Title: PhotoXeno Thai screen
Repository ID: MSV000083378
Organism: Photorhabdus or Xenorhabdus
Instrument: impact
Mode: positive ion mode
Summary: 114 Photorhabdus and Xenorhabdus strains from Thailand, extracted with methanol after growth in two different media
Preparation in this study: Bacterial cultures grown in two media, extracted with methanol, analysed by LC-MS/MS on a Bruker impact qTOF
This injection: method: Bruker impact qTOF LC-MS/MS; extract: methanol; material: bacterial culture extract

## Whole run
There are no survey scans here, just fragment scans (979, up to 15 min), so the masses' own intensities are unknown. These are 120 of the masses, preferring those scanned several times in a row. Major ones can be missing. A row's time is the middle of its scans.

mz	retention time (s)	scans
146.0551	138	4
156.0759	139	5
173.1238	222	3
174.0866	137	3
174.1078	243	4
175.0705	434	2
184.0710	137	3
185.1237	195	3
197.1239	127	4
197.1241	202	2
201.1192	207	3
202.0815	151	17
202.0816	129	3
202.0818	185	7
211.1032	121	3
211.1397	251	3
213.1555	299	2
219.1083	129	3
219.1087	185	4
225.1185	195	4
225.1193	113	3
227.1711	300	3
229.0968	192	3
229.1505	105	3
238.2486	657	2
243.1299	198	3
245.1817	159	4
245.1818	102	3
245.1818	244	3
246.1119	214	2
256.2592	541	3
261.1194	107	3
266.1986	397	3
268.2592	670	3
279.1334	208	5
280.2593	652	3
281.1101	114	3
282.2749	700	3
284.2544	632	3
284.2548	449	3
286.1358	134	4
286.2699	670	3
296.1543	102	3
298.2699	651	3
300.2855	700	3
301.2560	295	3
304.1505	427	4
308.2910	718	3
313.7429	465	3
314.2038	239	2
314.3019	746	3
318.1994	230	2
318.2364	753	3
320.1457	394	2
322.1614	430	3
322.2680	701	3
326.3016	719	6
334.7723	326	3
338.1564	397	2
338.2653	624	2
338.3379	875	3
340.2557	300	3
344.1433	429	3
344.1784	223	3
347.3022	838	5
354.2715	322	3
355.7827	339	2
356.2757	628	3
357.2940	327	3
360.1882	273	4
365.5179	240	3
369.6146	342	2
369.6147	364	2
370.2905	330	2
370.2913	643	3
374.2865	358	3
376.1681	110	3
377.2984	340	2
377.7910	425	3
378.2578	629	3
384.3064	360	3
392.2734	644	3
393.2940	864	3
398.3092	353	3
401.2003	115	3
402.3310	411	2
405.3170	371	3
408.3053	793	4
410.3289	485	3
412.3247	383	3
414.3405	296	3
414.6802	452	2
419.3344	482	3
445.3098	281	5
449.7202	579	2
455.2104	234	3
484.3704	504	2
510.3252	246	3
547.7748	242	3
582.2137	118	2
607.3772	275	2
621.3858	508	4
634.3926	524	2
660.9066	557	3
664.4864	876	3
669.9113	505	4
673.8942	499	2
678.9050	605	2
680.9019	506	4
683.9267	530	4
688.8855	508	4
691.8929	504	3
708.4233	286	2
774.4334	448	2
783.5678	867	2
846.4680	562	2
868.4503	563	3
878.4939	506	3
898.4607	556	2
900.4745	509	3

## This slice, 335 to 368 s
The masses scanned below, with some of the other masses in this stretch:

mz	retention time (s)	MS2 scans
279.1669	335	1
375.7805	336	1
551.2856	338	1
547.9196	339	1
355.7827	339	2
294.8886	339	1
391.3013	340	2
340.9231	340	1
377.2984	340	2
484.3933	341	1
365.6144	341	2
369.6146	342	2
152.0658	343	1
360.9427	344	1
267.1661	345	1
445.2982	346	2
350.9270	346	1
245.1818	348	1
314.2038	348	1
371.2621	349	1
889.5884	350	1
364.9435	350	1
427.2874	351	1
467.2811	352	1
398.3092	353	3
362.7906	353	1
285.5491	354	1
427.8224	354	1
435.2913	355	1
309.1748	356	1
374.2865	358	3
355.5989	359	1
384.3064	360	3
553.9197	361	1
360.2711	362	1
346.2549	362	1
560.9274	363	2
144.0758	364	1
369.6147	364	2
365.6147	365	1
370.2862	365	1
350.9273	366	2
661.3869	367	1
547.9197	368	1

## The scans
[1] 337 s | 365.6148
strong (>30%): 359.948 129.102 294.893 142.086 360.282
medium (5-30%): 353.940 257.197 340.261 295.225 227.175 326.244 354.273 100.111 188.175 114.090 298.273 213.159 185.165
Fragments with one fitting formula: 100.111 C6H14N+.

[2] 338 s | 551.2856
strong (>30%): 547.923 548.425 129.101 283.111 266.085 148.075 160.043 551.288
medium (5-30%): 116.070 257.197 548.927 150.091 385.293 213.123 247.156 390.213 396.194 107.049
Fragments with one fitting formula: 116.070 C5H10NO2+.

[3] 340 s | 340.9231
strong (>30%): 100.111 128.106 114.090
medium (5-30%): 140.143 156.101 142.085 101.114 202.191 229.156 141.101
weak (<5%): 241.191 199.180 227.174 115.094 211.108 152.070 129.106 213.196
Fragments with one fitting formula: 140.143 C9H18N+, 100.111 C6H14N+.

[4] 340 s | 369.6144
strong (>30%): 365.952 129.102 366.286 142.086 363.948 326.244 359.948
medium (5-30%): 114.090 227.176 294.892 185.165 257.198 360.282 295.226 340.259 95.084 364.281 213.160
Unknown.

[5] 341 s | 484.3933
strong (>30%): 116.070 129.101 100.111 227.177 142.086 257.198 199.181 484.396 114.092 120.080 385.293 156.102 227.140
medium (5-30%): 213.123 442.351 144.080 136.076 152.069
Fragments with one fitting formula: 116.070 C5H10NO2+, 100.111 C6H14N+.

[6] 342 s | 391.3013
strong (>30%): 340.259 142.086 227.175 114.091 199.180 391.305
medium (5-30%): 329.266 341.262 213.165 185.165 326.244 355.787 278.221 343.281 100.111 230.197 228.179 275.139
Fragments with one fitting formula: 100.111 C6H14N+.

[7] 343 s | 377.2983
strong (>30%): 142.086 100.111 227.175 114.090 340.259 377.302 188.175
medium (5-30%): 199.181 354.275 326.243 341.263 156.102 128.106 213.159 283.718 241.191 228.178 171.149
Fragments with one fitting formula: 100.111 C6H14N+.

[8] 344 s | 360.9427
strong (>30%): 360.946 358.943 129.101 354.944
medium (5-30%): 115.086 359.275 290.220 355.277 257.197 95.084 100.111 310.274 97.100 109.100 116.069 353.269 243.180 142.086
Fragments with one fitting formula: 116.069 C5H10NO2+, 115.086 C5H11N2O+, 100.111 C6H14N+, 97.100 C7H13+.

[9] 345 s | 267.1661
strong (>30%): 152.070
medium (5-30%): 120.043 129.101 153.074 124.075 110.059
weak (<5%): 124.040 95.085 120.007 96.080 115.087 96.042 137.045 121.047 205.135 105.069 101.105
Best ion formula, uncertain: C12H24N2NaO3+. Much of the strong signal is not assigned to this ion.

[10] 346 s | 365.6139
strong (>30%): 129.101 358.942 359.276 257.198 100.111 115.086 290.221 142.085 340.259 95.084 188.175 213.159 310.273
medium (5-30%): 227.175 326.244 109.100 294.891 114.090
Fragments with one fitting formula: 115.086 C5H11N2O+, 100.111 C6H14N+.

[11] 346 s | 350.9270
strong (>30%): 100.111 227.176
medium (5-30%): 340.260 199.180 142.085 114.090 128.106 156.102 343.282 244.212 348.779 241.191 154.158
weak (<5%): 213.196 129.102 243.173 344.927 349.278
Fragments with one fitting formula: 100.111 C6H14N+.

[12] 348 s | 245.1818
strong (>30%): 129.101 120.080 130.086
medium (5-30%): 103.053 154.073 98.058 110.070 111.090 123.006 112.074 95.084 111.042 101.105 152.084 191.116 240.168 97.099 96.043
Fragments with one fitting formula: 101.105 C5H13N2+, 97.099 C7H13+. Tentative formulas, best first: C12H25N2O3+ 0.16.

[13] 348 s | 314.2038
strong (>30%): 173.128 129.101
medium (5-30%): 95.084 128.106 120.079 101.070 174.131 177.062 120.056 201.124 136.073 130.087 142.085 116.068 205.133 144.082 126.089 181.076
Fragments with one fitting formula: 116.068 C5H10NO2+, 101.070 C4H9N2O+. Tentative formulas, best first: C15H28N3O4+ 0.14.

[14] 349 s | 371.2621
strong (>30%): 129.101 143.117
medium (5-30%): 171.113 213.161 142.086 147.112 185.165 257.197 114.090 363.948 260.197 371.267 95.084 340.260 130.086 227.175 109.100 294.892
Best ion formula, uncertain: C23H35N2O2+. A better scan would help confirm this.
Peaks: 95.084: C7H11+ | 109.100: C8H13+ | 114.090: C6H12NO+ | 130.086: C6H12NO2+ | 142.086: C7H12NO2+ | 143.117: C7H15N2O+ | 147.112: C6H15N2O2+ | 171.113: C8H15N2O2+ | 185.165: C10H21N2O+ (loss of C13H14O) | 227.175: C12H23N2O2+ (loss of C11H12) | 257.197: C17H25N2+ (loss of C6H10O2) | 260.197: C17H26NO+ (loss of C6H9NO) | 371.267: precursor

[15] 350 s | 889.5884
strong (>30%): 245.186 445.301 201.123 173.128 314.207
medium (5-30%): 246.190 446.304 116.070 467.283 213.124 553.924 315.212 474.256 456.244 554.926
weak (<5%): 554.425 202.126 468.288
Ion formula C42H81N8O12+; adduct and structure open.
Peaks: 116.070: C5H10NO2+ | 173.128: C8H17N2O2+ | 201.123: C9H17N2O3+

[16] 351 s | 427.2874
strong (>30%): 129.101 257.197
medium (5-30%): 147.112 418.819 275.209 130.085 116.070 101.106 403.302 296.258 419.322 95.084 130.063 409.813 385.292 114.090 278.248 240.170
Ion formula C21H39N4O5+; adduct and structure open. This ion alone may not settle the call.
Peaks: 95.084: C7H11+ | 101.106: C5H13N2+ | 114.090: C6H12NO+ | 116.070: C5H10NO2+ | 130.063: C9H8N+ | 130.085: C6H12NO2+ | 147.112: C6H15N2O2+ | 240.170: C12H22N3O2+ (loss of C9H17NO3) | 257.197: C12H25N4O2+ (loss of C9H14O3) | 278.248: C18H32NO+ (loss of C3H7N3O4) | 296.258: C18H34NO2+ (loss of C3H5N3O3)

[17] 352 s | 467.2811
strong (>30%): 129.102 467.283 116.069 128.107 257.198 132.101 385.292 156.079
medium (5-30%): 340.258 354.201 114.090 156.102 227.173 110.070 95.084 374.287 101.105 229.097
Best ion formula, uncertain: C21H40N4NaO6+. This ion alone may not settle the call.
Peaks: 101.105: C5H13N2+ | 110.070: C5H8N3+ | 114.090: C6H12NO+ | 116.069: C5H10NO2+ | 128.107: C7H14NO+ | 132.101: C6H14NO2+ | 156.102: C8H14NO2+ | 374.287: C20H40NO5+ (loss of CN3NaO) | 467.283: precursor

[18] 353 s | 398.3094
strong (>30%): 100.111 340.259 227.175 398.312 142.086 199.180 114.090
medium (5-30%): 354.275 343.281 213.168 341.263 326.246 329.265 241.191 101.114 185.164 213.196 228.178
Fragments with one fitting formula: 100.111 C6H14N+.

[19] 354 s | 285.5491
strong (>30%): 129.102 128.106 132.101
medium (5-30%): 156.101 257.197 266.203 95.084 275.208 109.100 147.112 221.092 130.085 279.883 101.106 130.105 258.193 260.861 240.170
Not annotated.

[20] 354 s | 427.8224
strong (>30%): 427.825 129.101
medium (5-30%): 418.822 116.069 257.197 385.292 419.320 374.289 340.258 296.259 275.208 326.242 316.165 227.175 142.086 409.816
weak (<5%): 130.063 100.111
Fragments with one fitting formula: 116.069 C5H10NO2+, 100.111 C6H14N+.

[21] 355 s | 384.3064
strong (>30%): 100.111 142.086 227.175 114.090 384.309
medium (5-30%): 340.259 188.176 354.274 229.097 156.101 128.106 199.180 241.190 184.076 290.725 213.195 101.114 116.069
Fragments with one fitting formula: 116.069 C5H10NO2+, 100.111 C6H14N+.

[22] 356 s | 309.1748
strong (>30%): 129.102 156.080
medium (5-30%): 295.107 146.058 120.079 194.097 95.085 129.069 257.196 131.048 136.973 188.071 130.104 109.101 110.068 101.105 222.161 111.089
Likely formula C14H26N2O4 ([M+Na]+, ion C14H26N2NaO4+). A better scan would help confirm this.
Peaks: 95.085: C7H11+ | 101.105: C5H13N2+ | 109.101: C8H13+ | 129.069: C10H9+ | 131.048: C9H7O+ | 156.080: C11H10N+

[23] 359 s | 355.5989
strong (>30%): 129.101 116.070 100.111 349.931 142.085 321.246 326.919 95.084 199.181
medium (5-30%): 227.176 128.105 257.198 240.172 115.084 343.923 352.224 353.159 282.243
Fragments with one fitting formula: 116.070 C5H10NO2+, 115.084 C5H11N2O+, 100.111 C6H14N+.

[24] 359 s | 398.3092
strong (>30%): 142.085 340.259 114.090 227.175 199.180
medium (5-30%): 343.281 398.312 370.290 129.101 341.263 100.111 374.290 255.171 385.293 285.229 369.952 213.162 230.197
Fragments with one fitting formula: 100.111 C6H14N+.

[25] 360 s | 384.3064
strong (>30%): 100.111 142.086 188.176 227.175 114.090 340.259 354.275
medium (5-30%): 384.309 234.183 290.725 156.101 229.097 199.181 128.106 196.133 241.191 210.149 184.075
Tentative formulas, best first: C22H42NO4+ 0.54. If C22H42NO4+: peaks explained: 210.149 C12H20NO2+, 196.133 C11H18NO2+, 156.101 C8H14NO2+, 142.086 C7H12NO2+, 128.106 C7H14NO+, 114.090 C6H12NO+, 100.111 C6H14N+.

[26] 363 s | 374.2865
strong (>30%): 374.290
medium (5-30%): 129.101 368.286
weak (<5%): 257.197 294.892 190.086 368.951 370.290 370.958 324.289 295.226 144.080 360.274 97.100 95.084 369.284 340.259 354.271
Fragments with one fitting formula: 97.100 C7H13+.

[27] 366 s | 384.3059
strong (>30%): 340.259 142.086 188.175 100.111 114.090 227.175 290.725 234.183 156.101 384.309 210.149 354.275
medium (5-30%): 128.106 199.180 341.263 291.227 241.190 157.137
Fragments with one fitting formula: 100.111 C6H14N+. Tentative formulas, best first: C22H42NO4+ 0.30.

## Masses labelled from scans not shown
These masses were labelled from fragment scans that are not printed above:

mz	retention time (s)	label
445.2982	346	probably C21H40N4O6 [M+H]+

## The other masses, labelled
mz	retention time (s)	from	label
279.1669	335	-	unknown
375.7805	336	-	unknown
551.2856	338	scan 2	unknown
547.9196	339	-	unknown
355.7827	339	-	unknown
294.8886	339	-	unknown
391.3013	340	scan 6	unknown
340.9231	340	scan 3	unknown
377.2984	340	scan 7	unknown
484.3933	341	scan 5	unknown
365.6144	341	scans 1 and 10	unknown
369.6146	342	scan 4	unknown
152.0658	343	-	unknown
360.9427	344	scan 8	unknown
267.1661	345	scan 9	tentatively C12H24N2NaO3+ (the spectrum may be mixed)
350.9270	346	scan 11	unknown
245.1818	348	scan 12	unknown
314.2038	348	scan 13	unknown
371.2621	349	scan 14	tentatively C23H35N2O2+
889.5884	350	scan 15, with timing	probably [2M+H]+ of the molecule that gives 445.2982 (C21H40N4O6)
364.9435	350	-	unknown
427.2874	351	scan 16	probably C21H39N4O5+
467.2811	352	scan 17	tentatively C21H40N4NaO6+
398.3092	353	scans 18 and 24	unknown
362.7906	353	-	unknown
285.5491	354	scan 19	unknown
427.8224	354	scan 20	unknown
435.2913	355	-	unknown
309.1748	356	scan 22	probably C14H26N2O4 [M+Na]+
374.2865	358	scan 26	unknown
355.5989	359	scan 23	unknown
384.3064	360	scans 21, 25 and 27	unknown
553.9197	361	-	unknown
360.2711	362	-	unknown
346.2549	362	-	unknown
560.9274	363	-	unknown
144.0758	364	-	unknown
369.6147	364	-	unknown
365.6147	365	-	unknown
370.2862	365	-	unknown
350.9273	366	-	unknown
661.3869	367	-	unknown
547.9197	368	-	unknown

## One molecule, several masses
- At 346 s, 2 masses probably come from one molecule, C21H40N4O6: 445.2982 [M+H]+ and 889.5884 [2M+H]+.